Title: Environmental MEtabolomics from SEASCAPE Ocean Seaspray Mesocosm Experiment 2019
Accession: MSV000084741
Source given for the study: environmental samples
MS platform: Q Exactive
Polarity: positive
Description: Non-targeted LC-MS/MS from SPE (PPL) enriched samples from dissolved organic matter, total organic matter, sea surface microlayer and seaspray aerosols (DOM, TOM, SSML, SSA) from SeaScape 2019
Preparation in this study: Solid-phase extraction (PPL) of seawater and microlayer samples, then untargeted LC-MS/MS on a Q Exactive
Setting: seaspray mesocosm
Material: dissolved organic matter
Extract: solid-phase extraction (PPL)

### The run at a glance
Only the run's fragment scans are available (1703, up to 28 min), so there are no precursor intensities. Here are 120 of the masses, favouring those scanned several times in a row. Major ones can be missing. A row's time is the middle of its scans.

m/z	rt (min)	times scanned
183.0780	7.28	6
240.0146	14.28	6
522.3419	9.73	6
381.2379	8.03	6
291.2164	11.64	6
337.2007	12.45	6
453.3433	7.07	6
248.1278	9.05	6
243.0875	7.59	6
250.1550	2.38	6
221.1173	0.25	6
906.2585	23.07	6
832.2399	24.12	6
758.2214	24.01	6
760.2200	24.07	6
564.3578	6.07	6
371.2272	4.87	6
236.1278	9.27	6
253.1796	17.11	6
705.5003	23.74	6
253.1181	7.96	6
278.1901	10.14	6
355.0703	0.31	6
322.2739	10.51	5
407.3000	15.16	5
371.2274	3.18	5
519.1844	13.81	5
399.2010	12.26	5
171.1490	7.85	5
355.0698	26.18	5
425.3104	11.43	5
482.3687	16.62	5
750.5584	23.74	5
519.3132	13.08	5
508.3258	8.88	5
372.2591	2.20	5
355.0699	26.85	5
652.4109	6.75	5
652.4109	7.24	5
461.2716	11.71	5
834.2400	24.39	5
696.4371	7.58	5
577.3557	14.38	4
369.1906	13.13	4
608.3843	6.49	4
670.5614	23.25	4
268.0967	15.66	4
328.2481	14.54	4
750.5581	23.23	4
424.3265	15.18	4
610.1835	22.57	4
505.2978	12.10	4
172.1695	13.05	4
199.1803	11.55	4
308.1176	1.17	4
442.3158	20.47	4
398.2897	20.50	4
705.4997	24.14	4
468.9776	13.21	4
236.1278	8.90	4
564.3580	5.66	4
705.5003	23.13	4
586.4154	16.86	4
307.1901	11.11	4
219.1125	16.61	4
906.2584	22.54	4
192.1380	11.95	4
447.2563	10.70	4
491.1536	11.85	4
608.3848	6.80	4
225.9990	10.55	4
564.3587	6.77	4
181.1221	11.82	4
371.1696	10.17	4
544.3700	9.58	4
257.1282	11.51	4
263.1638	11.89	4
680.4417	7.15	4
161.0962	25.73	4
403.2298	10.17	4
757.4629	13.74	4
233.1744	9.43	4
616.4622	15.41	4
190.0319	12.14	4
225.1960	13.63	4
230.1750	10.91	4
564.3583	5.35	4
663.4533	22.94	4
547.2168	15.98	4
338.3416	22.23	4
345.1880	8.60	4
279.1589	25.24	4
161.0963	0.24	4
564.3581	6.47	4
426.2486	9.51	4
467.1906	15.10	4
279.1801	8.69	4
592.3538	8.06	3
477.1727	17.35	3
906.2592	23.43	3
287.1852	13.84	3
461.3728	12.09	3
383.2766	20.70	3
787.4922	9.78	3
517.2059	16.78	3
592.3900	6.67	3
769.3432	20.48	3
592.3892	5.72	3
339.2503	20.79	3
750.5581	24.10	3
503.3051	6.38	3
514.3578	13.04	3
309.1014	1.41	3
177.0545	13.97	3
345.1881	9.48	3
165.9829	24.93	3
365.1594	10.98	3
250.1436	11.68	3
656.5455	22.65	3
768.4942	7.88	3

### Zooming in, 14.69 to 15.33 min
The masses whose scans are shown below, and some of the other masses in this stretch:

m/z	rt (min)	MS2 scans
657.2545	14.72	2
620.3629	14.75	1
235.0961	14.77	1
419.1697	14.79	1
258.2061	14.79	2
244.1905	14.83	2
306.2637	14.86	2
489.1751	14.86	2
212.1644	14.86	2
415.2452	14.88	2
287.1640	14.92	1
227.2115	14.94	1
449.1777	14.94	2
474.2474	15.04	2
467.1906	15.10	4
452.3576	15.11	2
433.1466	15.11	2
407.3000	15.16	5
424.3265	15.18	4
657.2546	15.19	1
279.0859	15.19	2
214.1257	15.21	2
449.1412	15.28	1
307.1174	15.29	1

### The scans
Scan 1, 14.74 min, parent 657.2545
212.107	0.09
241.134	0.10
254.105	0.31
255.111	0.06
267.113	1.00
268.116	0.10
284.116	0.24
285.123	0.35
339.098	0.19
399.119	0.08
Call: Ion formula probably C35H37N4O9+. Class: Tetrapyrroles and derivatives.

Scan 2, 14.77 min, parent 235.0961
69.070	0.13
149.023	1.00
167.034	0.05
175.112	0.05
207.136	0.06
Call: Ion formula C13H15O4+; adduct and structure open.

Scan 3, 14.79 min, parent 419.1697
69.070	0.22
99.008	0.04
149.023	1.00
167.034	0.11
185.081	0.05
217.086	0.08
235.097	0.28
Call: Ion formula probably C22H27O8+.

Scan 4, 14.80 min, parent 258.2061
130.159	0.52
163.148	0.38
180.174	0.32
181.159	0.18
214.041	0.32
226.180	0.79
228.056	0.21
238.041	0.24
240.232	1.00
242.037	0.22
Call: Neutral losses: CH4O to 226.180. Ion formula C14H28NO3+; adduct and structure open.

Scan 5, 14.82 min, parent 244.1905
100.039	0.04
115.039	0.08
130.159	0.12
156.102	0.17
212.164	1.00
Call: Ion C13H26NO3+, likely [M+H]+ of C13H25NO3; structure open. Class: Fatty Acyls.
Candidates for C13H25NO3 [M+H]+, with the chance of each: 0.24 methyl 4-[bis(2-methylpropyl)amino]-4-oxobutanoate, COC(=O)CCC(=O)N(CC(C)C)CC(C)C; 0.15 CCCCN(CCCC)C(=O)CCC(=O)OC (in silico); 0.61 not listed

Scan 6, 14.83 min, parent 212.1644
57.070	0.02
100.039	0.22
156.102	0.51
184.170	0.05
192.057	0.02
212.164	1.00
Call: Ion formula C12H22NO2+; adduct and structure open.

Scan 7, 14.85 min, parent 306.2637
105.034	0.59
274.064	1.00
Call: Ion formula probably C16H36NO4+. A better scan would help confirm this.

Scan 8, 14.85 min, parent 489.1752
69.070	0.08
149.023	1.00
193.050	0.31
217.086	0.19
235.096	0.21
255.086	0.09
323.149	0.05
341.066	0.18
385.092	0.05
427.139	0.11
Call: Ion formula C25H29O10+; adduct and structure open.

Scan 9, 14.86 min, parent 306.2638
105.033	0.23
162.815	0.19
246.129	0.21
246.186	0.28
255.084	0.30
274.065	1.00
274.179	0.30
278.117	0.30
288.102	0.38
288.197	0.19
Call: Ion formula probably C16H36NO4+. A better scan would help confirm this.

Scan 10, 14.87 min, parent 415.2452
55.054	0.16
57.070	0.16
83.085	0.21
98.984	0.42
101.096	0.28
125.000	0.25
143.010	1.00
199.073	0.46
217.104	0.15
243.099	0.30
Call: Ion C18H40O8P+, likely [M+H]+ of C18H39O8P; structure open. Class: Organic phosphoric acids and derivatives.

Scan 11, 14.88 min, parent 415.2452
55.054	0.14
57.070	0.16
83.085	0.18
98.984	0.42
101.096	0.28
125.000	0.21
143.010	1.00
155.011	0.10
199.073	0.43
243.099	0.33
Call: Ion C18H40O8P+, likely [M+H]+ of C18H39O8P; structure open. Class: Organic phosphoric acids and derivatives.

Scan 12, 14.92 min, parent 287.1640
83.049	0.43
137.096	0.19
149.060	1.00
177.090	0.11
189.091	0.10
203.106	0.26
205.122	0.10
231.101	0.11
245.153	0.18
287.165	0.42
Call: Ion formula C18H23O3+; adduct and structure open.

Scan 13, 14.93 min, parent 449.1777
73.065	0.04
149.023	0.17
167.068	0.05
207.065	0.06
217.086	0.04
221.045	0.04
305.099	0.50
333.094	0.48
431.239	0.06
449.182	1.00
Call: Small ions: 73.065 C4H9O+. No confident formula. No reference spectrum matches.

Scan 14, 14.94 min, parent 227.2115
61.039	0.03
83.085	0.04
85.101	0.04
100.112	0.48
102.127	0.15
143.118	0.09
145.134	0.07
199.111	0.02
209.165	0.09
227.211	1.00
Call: Ion C13H27N2O+, likely [M+H]+ of C13H26N2O; structure open.
Candidates for C13H26N2O [M+H]+, with the chance of each: 0.09 1-cyclohexyl-3-(3-methylpentan-2-yl)urea, CCC(C)C(C)NC(=O)NC1CCCCC1; 0.06 1-cyclohexyl-3-(3,3-dimethylbutan-2-yl)urea, CC(NC(=O)NC1CCCCC1)C(C)(C)C; 0.85 not listed

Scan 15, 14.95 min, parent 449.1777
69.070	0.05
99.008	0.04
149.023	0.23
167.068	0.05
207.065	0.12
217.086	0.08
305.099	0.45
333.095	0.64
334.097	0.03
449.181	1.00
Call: Small ions: 99.008 C4H3O3+, 69.070 C5H9+. No confident formula. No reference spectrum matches.

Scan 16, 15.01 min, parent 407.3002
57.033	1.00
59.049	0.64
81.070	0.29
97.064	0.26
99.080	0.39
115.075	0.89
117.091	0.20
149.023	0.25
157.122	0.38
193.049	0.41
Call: Ion C21H43O7+, likely [M+H]+ of C21H42O7; structure open. Class: Organooxygen compounds.
Candidates, with the chance of each: 0.49 C=CCOCC(C)OCC(C)OCC(C)OCC(C)OCC(C)OCC(C)O as [M+H]+; 0.04 PPG (7), CC(O)COC(C)COC(C)COC(C)COC(C)COC(C)COC(C)CO as [M+H-H2O]+; 0.47 not listed

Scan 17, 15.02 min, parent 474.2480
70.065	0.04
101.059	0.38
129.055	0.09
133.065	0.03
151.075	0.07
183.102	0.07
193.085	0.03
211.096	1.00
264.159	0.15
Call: Small ions: 151.075 C9H11O2+, 129.055 C6H9O3+, 101.059 C5H9O2+. Formula candidates: C26H36NO7+ 0.83. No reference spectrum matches.

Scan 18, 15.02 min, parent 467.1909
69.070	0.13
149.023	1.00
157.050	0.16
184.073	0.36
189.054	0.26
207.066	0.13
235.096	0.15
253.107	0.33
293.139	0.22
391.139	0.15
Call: Small ions: 157.050 C7H9O4+, 69.070 C5H9+. Formula candidates: C23H31O10+ 0.87. The first would be C23H30O10 as [M+H]+. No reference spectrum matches.

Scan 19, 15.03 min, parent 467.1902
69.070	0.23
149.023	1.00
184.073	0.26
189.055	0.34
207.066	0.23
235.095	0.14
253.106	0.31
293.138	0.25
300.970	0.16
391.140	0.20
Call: Ion formula C23H31O10+; adduct and structure open.

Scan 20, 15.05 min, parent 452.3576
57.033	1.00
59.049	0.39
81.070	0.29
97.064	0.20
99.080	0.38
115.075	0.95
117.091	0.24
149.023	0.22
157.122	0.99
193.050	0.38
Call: Ion C23H50NO7+, likely [M+NH4]+ of C23H46O7; structure open. Class: Organooxygen compounds.

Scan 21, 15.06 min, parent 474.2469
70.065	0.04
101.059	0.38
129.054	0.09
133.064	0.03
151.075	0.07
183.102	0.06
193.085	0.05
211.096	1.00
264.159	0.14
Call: Small ions: 151.075 C9H11O2+, 129.054 C6H9O3+, 101.059 C5H9O2+. No confident formula. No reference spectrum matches.

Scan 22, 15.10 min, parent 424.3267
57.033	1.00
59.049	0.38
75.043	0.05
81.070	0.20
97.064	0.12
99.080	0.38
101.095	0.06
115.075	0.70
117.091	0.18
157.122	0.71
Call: Comes out with scan 16, and the two masses fit one molecule, C21H42O7, as [M+H]+ there and [M+NH4]+ here. [M+NH4]+ of C21H42O7; best candidate, uncertain: C=CCOCC(C)OCC(C)OCC(C)OCC(C)OCC(C)OCC(C)O. Class: Organooxygen compounds.
Candidates for C21H42O7 [M+NH4]+, with the chance of each: 0.62 C=CCOCC(C)OCC(C)OCC(C)OCC(C)OCC(C)OCC(C)O; 0.03 C=CCOC(C)COC(C)COC(C)COC(C)COC(C)COC(C)CO (in silico); 0.35 not listed

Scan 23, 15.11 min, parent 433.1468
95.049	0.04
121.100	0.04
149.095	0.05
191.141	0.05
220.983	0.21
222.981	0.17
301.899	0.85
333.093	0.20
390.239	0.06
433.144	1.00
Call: Ion formula probably C20H26NaO9+. A better scan would help confirm this.

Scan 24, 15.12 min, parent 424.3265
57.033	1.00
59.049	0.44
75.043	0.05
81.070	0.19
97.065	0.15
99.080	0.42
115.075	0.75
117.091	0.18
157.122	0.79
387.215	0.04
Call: Elutes with scan 16, and the two masses fit one molecule, C21H42O7, as [M+H]+ there and [M+NH4]+ here. [M+NH4]+ of C21H42O7; best candidate, uncertain: C=CCOCC(C)OCC(C)OCC(C)OCC(C)OCC(C)OCC(C)O. Class: Organooxygen compounds.
Candidates for C21H42O7 [M+NH4]+, with the chance of each: 0.62 C=CCOCC(C)OCC(C)OCC(C)OCC(C)OCC(C)OCC(C)O; 0.03 C=CCOC(C)COC(C)COC(C)COC(C)COC(C)COC(C)CO (in silico); 0.35 not listed

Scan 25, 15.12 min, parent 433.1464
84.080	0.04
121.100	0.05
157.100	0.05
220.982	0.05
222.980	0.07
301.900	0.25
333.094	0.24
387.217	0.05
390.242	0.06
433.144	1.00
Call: Small ions: 84.080 C5H10N+. No confident formula. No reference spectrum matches.

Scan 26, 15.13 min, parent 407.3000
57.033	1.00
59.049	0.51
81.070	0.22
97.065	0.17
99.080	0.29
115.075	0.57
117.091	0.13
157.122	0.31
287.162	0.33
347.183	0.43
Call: Elutes with scan 22, and together they fit one molecule, C21H42O7, as [M+NH4]+ there and [M+H]+ here. [M+H]+ of C21H42O7; a weak lead is C=CCOCC(C)OCC(C)OCC(C)OCC(C)OCC(C)OCC(C)O or something close to it. Class: Organooxygen compounds.
Candidates for C21H42O7 [M+H]+, with the chance of each: 0.29 C=CCOCC(C)OCC(C)OCC(C)OCC(C)OCC(C)OCC(C)O; 0.71 not listed

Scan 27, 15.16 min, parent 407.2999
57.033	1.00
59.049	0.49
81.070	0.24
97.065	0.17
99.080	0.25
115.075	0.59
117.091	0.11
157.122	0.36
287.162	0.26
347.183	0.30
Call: Appears at about the same time as scan 22, and together they fit one molecule, C21H42O7, as [M+NH4]+ there and [M+H]+ here. [M+H]+ of C21H42O7; best candidate, uncertain: C=CCOCC(C)OCC(C)OCC(C)OCC(C)OCC(C)OCC(C)O. Class: Organooxygen compounds.
Candidates for C21H42O7 [M+H]+, with the chance of each: 0.53 C=CCOCC(C)OCC(C)OCC(C)OCC(C)OCC(C)OCC(C)O; 0.47 not listed

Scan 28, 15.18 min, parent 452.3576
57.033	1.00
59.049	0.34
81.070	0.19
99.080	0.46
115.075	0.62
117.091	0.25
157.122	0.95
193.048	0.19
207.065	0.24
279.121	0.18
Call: Ion C23H50NO7+, likely [M+NH4]+ of C23H46O7; structure open. Class: Organooxygen compounds.

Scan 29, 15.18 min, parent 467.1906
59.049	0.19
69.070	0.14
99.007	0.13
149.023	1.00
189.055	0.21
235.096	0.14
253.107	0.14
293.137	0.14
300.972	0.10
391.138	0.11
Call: Ion formula C23H31O10+; adduct and structure open.

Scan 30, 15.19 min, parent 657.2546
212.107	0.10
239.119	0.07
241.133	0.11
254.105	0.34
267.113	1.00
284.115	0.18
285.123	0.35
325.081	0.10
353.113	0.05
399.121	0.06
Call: Ion formula probably C35H37N4O9+. Class: Tetrapyrroles and derivatives.

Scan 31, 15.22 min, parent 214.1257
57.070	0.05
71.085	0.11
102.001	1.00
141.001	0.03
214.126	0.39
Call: [M+H]+ of C11H19NOS: Octhilinone, CCCCCCCCn1sccc1=O.
Candidates for C11H19NOS [M+H]+, with the chance of each: 0.97 Octhilinone, CCCCCCCCn1sccc1=O; 0.03 not listed

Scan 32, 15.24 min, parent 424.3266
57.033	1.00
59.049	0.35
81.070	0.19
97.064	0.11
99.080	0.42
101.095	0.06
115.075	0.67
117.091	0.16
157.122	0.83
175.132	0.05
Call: This mass peaks at the same time as that of scan 16, and together they fit one molecule, C21H42O7, as [M+H]+ there and [M+NH4]+ here. [M+NH4]+ of C21H42O7; best candidate, uncertain: C=CCOCC(C)OCC(C)OCC(C)OCC(C)OCC(C)OCC(C)O. Class: Organooxygen compounds.
Candidates for C21H42O7 [M+NH4]+, with the chance of each: 0.62 C=CCOCC(C)OCC(C)OCC(C)OCC(C)OCC(C)OCC(C)O; 0.03 C=CCOC(C)COC(C)COC(C)COC(C)COC(C)COC(C)CO (in silico); 0.35 not listed

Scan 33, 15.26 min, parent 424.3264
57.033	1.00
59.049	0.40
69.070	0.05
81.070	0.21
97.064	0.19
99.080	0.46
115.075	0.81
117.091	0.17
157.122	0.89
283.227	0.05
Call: This mass peaks at the same time as that of scan 16, and together they fit one molecule, C21H42O7, as [M+H]+ there and [M+NH4]+ here. [M+NH4]+ of C21H42O7; best candidate, uncertain: C=CCOCC(C)OCC(C)OCC(C)OCC(C)OCC(C)OCC(C)O. Class: Organooxygen compounds.
Candidates for C21H42O7 [M+NH4]+, with the chance of each: 0.62 C=CCOCC(C)OCC(C)OCC(C)OCC(C)OCC(C)OCC(C)O; 0.03 C=CCOC(C)COC(C)COC(C)COC(C)COC(C)COC(C)CO (in silico); 0.35 not listed

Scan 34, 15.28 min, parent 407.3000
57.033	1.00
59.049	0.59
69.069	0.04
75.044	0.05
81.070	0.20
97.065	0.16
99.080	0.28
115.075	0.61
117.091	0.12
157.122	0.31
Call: Comes out with scan 22, and together they fit one molecule, C21H42O7, as [M+NH4]+ there and [M+H]+ here. [M+H]+ of C21H42O7; best candidate, uncertain: C=CCOCC(C)OCC(C)OCC(C)OCC(C)OCC(C)OCC(C)O. Class: Organooxygen compounds.
Candidates for C21H42O7 [M+H]+, with the chance of each: 0.55 C=CCOCC(C)OCC(C)OCC(C)OCC(C)OCC(C)OCC(C)O; 0.45 not listed

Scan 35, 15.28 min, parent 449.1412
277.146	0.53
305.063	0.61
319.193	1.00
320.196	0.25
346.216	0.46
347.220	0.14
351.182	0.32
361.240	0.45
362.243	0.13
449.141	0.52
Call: Ion formula probably C20H26NaO10+.

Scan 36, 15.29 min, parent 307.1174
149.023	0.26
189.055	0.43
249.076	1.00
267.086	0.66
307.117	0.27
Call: Ion formula probably C16H19O6+.

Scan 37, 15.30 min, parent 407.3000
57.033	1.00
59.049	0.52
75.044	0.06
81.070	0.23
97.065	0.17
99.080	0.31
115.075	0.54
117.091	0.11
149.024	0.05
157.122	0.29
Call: Elutes with scan 22, and the two masses fit one molecule, C21H42O7, as [M+NH4]+ there and [M+H]+ here. [M+H]+ of C21H42O7; best candidate, uncertain: C=CCOCC(C)OCC(C)OCC(C)OCC(C)OCC(C)OCC(C)O. Class: Organooxygen compounds.
Candidates for C21H42O7 [M+H]+, with the chance of each: 0.55 C=CCOCC(C)OCC(C)OCC(C)OCC(C)OCC(C)OCC(C)O; 0.45 not listed

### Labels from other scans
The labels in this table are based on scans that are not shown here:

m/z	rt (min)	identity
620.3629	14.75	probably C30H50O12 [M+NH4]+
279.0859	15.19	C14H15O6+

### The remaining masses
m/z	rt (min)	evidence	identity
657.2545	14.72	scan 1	tentatively C35H37N4O9+
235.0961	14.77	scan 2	C13H15O4+
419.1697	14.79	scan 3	tentatively C22H27O8+
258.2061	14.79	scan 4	probably C14H28NO3+
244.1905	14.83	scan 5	probably C13H25NO3 [M+H]+
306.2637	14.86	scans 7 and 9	tentatively C16H36NO4+
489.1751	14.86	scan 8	C25H29O10+
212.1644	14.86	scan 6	C12H22NO2+
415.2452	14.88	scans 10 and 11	probably C18H39O8P [M+H]+
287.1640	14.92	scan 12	C18H23O3+
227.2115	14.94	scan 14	probably C13H26N2O [M+H]+
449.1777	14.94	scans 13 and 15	not assigned
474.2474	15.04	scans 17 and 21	not assigned
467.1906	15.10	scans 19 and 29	C23H31O10+
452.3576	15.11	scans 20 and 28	probably C23H46O7 [M+NH4]+
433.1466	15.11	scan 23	tentatively C20H26NaO9+
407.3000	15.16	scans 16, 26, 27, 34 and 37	tentatively C=CCOCC(C)OCC(C)OCC(C)OCC(C)OCC(C)OCC(C)O or an isomer, C21H42O7 [M+H]+, usually a lab contaminant
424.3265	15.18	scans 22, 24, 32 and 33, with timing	probably [M+NH4]+ of the molecule that gives 407.3000 (tentatively C=CCOCC(C)OCC(C)OCC(C)OCC(C)OCC(C)OCC(C)O or an isomer), usually a lab contaminant
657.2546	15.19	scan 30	tentatively C35H37N4O9+
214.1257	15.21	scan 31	Octhilinone, C11H19NOS [M+H]+, usually a lab contaminant
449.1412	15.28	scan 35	tentatively C20H26NaO10+
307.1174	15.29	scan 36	tentatively C16H19O6+

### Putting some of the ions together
- At 15.16 min, 2 masses probably come from one molecule, tentatively C=CCOCC(C)OCC(C)OCC(C)OCC(C)OCC(C)OCC(C)O or an isomer (C21H42O7), usually a lab contaminant: 407.3000 [M+H]+ and 424.3265 [M+NH4]+.